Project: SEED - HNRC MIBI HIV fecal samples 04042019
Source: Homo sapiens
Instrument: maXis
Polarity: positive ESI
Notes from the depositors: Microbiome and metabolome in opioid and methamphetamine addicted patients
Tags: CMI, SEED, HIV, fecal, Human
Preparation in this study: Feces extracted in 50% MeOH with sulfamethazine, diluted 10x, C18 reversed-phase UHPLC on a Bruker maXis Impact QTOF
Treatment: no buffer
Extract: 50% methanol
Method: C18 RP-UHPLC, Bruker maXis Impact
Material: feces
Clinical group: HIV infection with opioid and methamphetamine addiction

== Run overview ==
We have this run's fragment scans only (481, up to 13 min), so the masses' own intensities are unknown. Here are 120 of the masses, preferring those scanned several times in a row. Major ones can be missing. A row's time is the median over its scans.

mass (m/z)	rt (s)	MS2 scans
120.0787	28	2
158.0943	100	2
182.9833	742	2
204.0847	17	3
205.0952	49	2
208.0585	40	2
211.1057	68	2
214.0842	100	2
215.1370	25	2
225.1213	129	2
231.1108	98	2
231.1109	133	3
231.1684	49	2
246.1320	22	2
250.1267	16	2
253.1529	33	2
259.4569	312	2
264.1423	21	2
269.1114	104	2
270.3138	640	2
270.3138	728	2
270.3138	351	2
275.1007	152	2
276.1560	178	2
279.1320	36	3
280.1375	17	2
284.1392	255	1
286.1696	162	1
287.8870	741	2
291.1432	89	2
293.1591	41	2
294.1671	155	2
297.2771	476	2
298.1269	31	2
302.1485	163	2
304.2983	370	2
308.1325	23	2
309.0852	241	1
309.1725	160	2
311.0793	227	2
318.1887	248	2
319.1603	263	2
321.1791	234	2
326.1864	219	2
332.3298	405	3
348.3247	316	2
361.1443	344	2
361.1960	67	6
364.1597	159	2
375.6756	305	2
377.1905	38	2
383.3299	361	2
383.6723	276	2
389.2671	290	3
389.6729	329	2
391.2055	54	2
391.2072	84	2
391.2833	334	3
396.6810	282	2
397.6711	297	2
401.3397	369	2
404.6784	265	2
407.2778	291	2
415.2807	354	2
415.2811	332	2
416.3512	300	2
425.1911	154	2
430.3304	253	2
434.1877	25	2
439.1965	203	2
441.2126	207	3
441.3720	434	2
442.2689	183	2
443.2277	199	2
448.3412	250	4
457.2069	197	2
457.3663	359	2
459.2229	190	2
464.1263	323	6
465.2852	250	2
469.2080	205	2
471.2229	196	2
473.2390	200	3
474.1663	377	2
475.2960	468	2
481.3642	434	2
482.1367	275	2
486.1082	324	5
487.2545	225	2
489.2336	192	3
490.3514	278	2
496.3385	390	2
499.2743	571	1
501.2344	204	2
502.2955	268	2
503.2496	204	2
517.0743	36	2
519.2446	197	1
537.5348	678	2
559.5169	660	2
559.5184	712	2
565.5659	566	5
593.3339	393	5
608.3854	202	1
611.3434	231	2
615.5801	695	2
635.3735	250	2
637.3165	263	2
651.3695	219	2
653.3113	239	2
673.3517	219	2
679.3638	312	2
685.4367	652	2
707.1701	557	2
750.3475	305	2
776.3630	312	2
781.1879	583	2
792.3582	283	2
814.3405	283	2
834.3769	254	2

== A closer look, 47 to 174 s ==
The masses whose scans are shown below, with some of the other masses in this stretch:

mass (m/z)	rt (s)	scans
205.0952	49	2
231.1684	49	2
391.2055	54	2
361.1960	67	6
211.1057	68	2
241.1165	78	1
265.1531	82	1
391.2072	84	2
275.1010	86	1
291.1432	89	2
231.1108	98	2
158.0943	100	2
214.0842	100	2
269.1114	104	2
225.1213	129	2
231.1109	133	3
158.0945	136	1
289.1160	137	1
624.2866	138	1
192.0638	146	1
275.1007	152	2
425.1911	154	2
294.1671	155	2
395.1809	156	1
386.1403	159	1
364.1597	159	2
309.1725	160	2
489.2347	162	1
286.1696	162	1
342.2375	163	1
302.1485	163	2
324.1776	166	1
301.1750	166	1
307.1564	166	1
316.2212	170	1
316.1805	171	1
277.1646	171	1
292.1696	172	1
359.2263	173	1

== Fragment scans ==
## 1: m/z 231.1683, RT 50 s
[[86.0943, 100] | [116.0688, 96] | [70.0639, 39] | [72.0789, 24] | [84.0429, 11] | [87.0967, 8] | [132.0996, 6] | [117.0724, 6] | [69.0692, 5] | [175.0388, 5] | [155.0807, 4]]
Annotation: Likely formula C11H22N2O3 ([M+H]+, ion C11H23N2O3+). Class: Carboxylic acids and derivatives. A better scan would help confirm this.
Peak formulas, by exact mass:
- m/z 69.0692 C5H9+
- m/z 70.0639 C4H8N+
- m/z 84.0429 C4H6NO+
- m/z 116.0688 C5H10NO2+
- m/z 132.0996 C6H14NO2+

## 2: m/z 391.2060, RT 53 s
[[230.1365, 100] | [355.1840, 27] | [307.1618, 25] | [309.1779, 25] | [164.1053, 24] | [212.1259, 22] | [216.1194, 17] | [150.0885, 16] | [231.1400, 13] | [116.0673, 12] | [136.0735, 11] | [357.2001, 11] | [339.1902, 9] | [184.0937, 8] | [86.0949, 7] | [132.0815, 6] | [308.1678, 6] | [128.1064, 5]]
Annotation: Likely formula C17H30N2O8 ([M+H]+, ion C17H31N2O8+).
Peak formulas, by exact mass:
- m/z 86.0949 C5H12N+
- m/z 128.1064 C7H14NO+
- m/z 136.0735 C8H10NO+
- m/z 164.1053 C10H14NO+
- m/z 184.0937 C9H14NO3+
- m/z 212.1259 C11H18NO3+
- m/z 216.1194 C10H18NO4+
- m/z 230.1365 C11H20NO4+
- m/z 307.1618 C16H23N2O4+
- m/z 309.1779 C16H25N2O4+
- m/z 355.1840 C17H27N2O6+
Possible structures for C17H30N2O8 [M+H]+ (probability):
- CC(C)CC(NCC(=O)C(O)C(O)C(O)CO)C(=O)N1CCCC1C(=O)O (in silico) 0.17
- CCC(C)C(NCC(=O)C(O)C(O)C(O)CO)C(=O)N1CCCC1C(=O)O (in silico) 0.03
- none of these 0.80

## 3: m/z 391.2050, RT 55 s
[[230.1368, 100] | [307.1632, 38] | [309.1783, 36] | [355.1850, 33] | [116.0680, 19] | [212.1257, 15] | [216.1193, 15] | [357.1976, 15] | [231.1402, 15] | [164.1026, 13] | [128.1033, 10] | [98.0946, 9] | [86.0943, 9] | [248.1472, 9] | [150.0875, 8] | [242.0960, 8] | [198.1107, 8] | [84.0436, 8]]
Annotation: Likely formula C17H30N2O8 ([M+H]+, ion C17H31N2O8+).
Peak formulas, by exact mass:
- m/z 84.0436 C4H6NO+
- m/z 98.0946 C6H12N+
- m/z 198.1107 C10H16NO3+
- m/z 212.1257 C11H18NO3+
- m/z 216.1193 C10H18NO4+
- m/z 230.1368 C11H20NO4+
- m/z 248.1472 C11H22NO5+
- m/z 307.1632 C16H23N2O4+
- m/z 309.1783 C16H25N2O4+
Possible structures for C17H30N2O8 [M+H]+ (probability):
- CC(C)CC(NCC(=O)C(O)C(O)C(O)CO)C(=O)N1CCCC1C(=O)O (in silico) 0.17
- CCC(C)C(NCC(=O)C(O)C(O)C(O)CO)C(=O)N1CCCC1C(=O)O (in silico) 0.03
- none of these 0.80

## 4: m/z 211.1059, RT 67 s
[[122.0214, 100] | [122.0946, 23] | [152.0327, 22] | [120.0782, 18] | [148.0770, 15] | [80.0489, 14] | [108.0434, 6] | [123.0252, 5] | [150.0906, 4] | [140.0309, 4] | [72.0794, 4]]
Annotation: Likely formula C10H14N2O3 ([M+H]+, ion C10H15N2O3+).
Peak formulas, by exact mass:
- m/z 80.0489 C5H6N+
- m/z 108.0434 C6H6NO+
- m/z 122.0214 C6H4NO2+
- m/z 122.0946 C8H12N+
- m/z 150.0906 C9H12NO+
- m/z 152.0327 C7H6NO3+

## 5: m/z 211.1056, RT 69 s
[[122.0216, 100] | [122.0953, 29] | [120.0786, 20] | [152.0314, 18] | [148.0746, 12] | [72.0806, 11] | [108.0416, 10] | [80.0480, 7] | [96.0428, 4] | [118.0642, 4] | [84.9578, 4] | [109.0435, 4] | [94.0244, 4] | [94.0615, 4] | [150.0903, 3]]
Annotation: Likely formula C10H14N2O3 ([M+H]+, ion C10H15N2O3+).
Peak formulas, by exact mass:
- m/z 72.0806 C4H10N+
- m/z 80.0480 C5H6N+
- m/z 96.0428 C5H6NO+
- m/z 118.0642 C8H8N+
- m/z 120.0786 C8H10N+
- m/z 122.0216 C6H4NO2+
- m/z 122.0953 C8H12N+
- m/z 148.0746 C9H10NO+
- m/z 152.0314 C7H6NO3+

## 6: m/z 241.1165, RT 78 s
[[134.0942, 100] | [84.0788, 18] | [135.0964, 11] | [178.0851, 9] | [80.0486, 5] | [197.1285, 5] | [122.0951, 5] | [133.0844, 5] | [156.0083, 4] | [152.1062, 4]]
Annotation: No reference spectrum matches. Tentative formulas, best first: C11H17N2O4+, score 0.61. The first would be C11H16N2O4 as [M+H]+. Under C11H17N2O4+: assigned product ions: 178.0851 C10H12NO2+, 152.1062 C9H14NO+, 134.0942 C9H12N+, 133.0844 C6H13O3+, 122.0951 C8H12N+, 84.0788 C5H10N+, 80.0486 C5H6N+.

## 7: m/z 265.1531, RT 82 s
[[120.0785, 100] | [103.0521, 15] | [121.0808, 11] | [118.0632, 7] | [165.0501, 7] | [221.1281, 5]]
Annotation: Likely Phenylalanylvaline, CC(C)C(NC(=O)C(N)Cc1ccccc1)C(=O)O or a close isomer (C14H20N2O3, [M+H]+). Class: Carboxylic acids and derivatives.
Peak formulas, by exact mass:
- m/z 103.0521 C8H7+
- m/z 118.0632 C8H8N+
- m/z 120.0785 C8H10N+

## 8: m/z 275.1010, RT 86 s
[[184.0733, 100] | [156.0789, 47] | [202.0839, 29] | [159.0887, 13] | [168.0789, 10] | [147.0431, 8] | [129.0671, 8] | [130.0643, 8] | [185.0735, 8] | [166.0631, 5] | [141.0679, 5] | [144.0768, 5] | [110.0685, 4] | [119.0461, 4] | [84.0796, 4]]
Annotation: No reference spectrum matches. Tentative formulas, best first: C14H15N2O4+, score 0.76. The first would be C14H14N2O4 as [M+H]+. Under C14H15N2O4+: peaks explained: 202.0839 C12H12NO2+, 168.0789 C12H10N+, 166.0631 C12H8N+, 156.0789 C11H10N+, 147.0431 C9H7O2+, 141.0679 C11H9+, 130.0643 C9H8N+.

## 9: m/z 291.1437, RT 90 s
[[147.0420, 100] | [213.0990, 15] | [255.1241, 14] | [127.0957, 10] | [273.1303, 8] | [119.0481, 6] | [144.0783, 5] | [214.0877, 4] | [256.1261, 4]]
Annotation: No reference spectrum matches. Tentative formulas, best first: C14H19N4O3+, score 0.44. Small ions: 127.0957 C5H11N4+.

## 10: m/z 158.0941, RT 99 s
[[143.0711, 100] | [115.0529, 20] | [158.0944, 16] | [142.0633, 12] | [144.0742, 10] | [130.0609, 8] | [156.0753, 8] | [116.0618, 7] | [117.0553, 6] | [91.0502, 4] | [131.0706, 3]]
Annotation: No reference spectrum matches. No confident formula. Small ions: 142.0633 C10H8N+, 115.0529 C9H7+.

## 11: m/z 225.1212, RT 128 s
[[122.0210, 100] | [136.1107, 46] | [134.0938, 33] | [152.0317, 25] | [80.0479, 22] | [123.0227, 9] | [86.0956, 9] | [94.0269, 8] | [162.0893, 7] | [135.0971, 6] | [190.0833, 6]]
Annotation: Likely formula C11H16N2O3 ([M+H]+, ion C11H17N2O3+).

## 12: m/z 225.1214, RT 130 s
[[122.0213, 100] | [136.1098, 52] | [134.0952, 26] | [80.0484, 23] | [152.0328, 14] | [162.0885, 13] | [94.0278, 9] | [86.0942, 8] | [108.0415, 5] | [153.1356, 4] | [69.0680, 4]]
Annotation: Likely formula C11H16N2O3 ([M+H]+, ion C11H17N2O3+).
Peak formulas, by exact mass:
- m/z 80.0484 C5H6N+
- m/z 94.0278 C5H4NO+
- m/z 122.0213 C6H4NO2+
- m/z 134.0952 C9H12N+
- m/z 136.1098 C9H14N+
- m/z 152.0328 C7H6NO3+
- m/z 162.0885 C10H12NO+
Possible structures for C11H16N2O3 [M+H]+ (probability):
- NCCCCCn1c(C=O)ccc1C(=O)O (in silico) 0.17
- none of these 0.83

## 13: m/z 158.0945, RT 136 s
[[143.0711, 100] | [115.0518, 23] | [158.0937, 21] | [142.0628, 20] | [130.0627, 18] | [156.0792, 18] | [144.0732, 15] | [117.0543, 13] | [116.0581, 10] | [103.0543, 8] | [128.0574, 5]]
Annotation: Likely formula C11H11N ([M+H]+, ion C11H12N+).
Peak formulas, by exact mass:
- m/z 130.0627 C9H8N+
- m/z 142.0628 C10H8N+
- m/z 143.0711 C10H9N+•
- m/z 158.0937 C11H12N+ (precursor)

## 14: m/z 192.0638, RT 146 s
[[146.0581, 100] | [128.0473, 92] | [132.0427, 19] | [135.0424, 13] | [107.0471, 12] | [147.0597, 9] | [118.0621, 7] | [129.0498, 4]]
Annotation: Likely (2-oxo-2,3-dihydro-1H-indol-3-yl)acetic acid, O=C(O)CC1C(O)=Nc2ccccc21 (C10H9NO3, [M+H]+).
Peak formulas, by exact mass:
- m/z 107.0471 C7H7O+
- m/z 128.0473 C9H6N+
- m/z 132.0427 C8H6NO+ from *C1C(O)=Nc2ccccc21
- m/z 135.0424 C8H7O2+
- m/z 146.0581 C9H8NO+
Possible structures for C10H9NO3 [M+H]+ (probability):
- (2-oxo-2,3-dihydro-1H-indol-3-yl)acetic acid, O=C(O)CC1C(O)=Nc2ccccc21 0.88
- none of these 0.12

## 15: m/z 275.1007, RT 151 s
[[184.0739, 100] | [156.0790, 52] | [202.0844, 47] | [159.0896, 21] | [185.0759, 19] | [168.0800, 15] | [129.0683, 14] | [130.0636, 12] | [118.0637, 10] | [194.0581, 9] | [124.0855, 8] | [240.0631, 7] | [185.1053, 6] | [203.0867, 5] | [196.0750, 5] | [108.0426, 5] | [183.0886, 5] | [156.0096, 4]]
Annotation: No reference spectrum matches. Tentative formulas, best first: C14H15N2O4+, score 0.81. The first would be C14H14N2O4 as [M+H]+. Under C14H15N2O4+: peaks explained: 240.0631 C14H10NO3+, 202.0844 C12H12NO2+, 194.0581 C13H8NO+, 185.1053 C12H13N2+, 183.0886 C12H11N2+, 168.0800 C12H10N+, 159.0896 C10H11N2+, 156.0790 C11H10N+, 130.0636 C9H8N+, 129.0683 C10H9+, 118.0637 C8H8N+, 108.0426 C6H6NO+.

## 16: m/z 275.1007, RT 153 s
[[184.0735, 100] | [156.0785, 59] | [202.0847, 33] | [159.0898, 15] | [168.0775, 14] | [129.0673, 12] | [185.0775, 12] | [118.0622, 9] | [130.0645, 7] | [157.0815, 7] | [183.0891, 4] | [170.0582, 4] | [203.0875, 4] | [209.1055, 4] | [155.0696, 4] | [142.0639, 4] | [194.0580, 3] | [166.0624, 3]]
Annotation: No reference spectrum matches. Tentative formulas, best first: C14H15N2O4+, score 0.78. The first would be C14H14N2O4 as [M+H]+. Under C14H15N2O4+: fragments: 202.0847 C12H12NO2+, 183.0891 C12H11N2+, 170.0582 C11H8NO+, 159.0898 C10H11N2+, 156.0785 C11H10N+, 130.0645 C9H8N+.

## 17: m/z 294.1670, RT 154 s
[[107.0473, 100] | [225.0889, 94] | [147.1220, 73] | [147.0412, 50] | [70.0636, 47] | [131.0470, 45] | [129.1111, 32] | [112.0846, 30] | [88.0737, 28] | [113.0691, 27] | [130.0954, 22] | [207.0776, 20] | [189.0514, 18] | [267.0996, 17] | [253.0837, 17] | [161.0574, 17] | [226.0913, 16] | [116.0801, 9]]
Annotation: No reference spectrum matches. No confident formula. Small ions: 147.1220 C5H15N4O+, 130.0954 C5H12N3O+, 129.1111 C5H13N4+, 116.0801 C4H10N3O+, 113.0691 C5H9N2O+, 88.0737 C4H10NO+, 70.0636 C4H8N+. Possible markers: 70.0636 (proline immonium).

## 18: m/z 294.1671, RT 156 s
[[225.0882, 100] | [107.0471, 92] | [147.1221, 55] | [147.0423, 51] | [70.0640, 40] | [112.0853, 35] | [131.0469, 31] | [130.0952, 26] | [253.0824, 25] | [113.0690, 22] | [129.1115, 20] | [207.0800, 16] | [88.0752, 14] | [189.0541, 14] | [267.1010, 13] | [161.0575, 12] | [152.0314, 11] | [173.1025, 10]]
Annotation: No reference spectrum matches. No confident formula. Small ions: 147.1221 C5H15N4O+, 130.0952 C5H12N3O+, 129.1115 C5H13N4+, 113.0690 C5H9N2O+, 112.0853 C5H10N3+, 88.0752 C4H10NO+, 70.0640 C4H8N+. Possible markers: 70.0640 (proline immonium).

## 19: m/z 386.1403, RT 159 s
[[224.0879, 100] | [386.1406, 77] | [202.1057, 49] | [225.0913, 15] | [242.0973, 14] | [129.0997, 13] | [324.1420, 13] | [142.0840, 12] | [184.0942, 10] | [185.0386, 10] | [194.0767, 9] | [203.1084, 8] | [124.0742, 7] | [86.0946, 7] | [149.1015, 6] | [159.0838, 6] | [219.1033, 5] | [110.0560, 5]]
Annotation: Likely formula C15H25NO9 ([M+Na]+, ion C15H25NNaO9+).
Peak formulas, by exact mass:
- m/z 86.0946 C5H12N+
- m/z 110.0560 C4H9NNaO+
- m/z 124.0742 C7H10NO+
- m/z 142.0840 C7H12NO2+
- m/z 184.0942 C9H14NO3+
- m/z 194.0767 C8H13NNaO3+
- m/z 202.1057 C9H16NO4+
- m/z 224.0879 C9H15NNaO4+
- m/z 242.0973 C9H17NNaO5+
- m/z 386.1406 C15H25NNaO9+ (precursor)

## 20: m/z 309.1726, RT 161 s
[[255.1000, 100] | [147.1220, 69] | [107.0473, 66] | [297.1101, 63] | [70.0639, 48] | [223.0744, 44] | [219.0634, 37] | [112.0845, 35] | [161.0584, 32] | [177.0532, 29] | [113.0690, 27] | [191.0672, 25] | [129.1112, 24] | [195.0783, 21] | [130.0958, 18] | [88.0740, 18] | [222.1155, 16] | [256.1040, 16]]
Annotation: Likely metal adduct ion.

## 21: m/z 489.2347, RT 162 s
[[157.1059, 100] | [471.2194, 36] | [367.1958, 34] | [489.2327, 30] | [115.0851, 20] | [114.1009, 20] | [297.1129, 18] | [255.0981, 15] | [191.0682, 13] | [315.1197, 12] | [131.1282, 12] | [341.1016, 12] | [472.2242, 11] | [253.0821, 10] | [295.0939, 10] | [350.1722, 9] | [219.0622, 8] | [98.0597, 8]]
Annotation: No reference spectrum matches. No confident formula. Losses from the precursor: H2O to 471.2194. Small ions: 157.1059 C6H13N4O+, 131.1282 C5H15N4+, 115.0851 C5H11N2O+, 114.1009 C5H12N3+, 98.0597 C5H8NO+.

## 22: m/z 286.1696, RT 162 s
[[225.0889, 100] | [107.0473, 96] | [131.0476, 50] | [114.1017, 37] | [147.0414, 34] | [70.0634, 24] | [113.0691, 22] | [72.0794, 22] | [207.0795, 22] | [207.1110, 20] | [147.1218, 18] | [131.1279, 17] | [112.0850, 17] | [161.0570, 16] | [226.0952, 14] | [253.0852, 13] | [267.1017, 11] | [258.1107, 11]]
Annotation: Likely metal adduct ion.

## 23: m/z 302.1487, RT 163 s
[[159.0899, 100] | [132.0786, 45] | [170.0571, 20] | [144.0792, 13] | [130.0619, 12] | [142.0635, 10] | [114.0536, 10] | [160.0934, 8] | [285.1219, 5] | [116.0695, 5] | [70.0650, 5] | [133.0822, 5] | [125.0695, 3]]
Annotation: Likely trp-pro, NC(Cc1c[nH]c2ccccc12)C(=O)N1CCCC1C(=O)O or a close isomer (C16H19N3O3, [M+H]+). Class: Carboxylic acids and derivatives.
Peak formulas, by exact mass:
- m/z 70.0650 C4H8N+
- m/z 114.0536 C5H8NO2+
- m/z 116.0695 C5H10NO2+
- m/z 132.0786 C9H10N+
- m/z 142.0635 C10H8N+
- m/z 144.0792 C10H10N+
- m/z 159.0899 C10H11N2+
- m/z 170.0571 C11H8NO+
- m/z 285.1219 C16H17N2O3+

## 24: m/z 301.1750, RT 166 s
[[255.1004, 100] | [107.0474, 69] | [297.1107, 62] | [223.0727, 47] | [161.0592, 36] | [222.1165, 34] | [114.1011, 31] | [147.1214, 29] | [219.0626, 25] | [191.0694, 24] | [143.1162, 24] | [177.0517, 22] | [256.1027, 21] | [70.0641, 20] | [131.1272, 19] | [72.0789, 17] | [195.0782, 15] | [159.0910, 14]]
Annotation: Ion formula probably C14H25N2O5+. A better scan would help confirm this. Some main peaks are unassigned, so the spectrum may be mixed.

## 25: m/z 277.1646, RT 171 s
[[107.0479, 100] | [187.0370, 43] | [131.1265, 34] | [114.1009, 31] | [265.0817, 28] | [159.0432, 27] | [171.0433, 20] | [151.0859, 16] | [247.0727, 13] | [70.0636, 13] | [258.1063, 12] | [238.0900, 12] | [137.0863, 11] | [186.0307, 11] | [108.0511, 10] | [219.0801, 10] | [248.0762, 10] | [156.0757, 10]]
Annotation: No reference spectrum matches. No confident formula. Small ions: 114.1009 C5H12N3+, 70.0636 C4H8N+.

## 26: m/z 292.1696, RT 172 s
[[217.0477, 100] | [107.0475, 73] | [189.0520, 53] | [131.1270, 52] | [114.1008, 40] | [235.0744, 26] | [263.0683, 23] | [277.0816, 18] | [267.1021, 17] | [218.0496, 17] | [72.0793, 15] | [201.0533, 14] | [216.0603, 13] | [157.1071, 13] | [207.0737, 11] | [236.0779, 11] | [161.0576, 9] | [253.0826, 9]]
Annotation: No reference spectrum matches. No confident formula. Small ions: 131.1270 C5H15N4+, 72.0793 C4H10N+.

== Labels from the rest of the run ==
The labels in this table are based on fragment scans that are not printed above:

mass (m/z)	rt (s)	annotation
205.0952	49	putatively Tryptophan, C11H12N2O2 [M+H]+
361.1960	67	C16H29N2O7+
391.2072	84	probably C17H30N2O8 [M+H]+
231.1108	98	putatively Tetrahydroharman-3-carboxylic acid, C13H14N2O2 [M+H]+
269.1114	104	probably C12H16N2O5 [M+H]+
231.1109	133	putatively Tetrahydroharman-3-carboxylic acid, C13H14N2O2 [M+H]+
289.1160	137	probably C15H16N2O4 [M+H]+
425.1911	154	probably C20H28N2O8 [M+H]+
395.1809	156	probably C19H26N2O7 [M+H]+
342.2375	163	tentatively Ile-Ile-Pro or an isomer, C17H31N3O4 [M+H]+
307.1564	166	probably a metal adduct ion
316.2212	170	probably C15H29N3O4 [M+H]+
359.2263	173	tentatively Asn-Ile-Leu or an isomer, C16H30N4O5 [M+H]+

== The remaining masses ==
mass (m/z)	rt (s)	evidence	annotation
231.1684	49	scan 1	probably C11H22N2O3 [M+H]+
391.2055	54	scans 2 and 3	probably C17H30N2O8 [M+H]+
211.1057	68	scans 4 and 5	probably C10H14N2O3 [M+H]+
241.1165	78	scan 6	unknown
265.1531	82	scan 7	likely Phenylalanylvaline or an isomer, C14H20N2O3 [M+H]+
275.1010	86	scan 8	unknown
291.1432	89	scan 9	unknown
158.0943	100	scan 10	unknown
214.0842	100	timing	probably [M+H-NH3]+ of the molecule that gives 231.1108 (putatively Tetrahydroharman-3-carboxylic acid)
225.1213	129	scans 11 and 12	probably C11H16N2O3 [M+H]+
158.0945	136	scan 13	probably C11H11N [M+H]+
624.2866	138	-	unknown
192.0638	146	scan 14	likely (2-oxo-2,3-dihydro-1H-indol-3-yl)acetic acid, C10H9NO3 [M+H]+
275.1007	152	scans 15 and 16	unknown
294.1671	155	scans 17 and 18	unknown
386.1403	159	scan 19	probably C15H25NO9 [M+Na]+
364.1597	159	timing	probably [M+H]+ of the molecule that gives 386.1403 (C15H25NO9)
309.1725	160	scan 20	probably a metal adduct ion
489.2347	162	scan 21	unknown
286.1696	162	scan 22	probably a metal adduct ion
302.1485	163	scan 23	likely trp-pro or an isomer, C16H19N3O3 [M+H]+
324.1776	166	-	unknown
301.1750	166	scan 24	tentatively C14H25N2O5+ (the spectrum may be mixed)
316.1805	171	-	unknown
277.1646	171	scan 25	unknown
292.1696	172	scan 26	unknown

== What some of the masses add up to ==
- At 98 s, 2 masses probably come from one molecule, putatively Tetrahydroharman-3-carboxylic acid (C13H14N2O2): 231.1108 [M+H]+ and 214.0842 [M+H-NH3]+.
- At 159 s, 2 masses probably come from one molecule, C15H25NO9: 386.1403 [M+Na]+ and 364.1597 [M+H]+.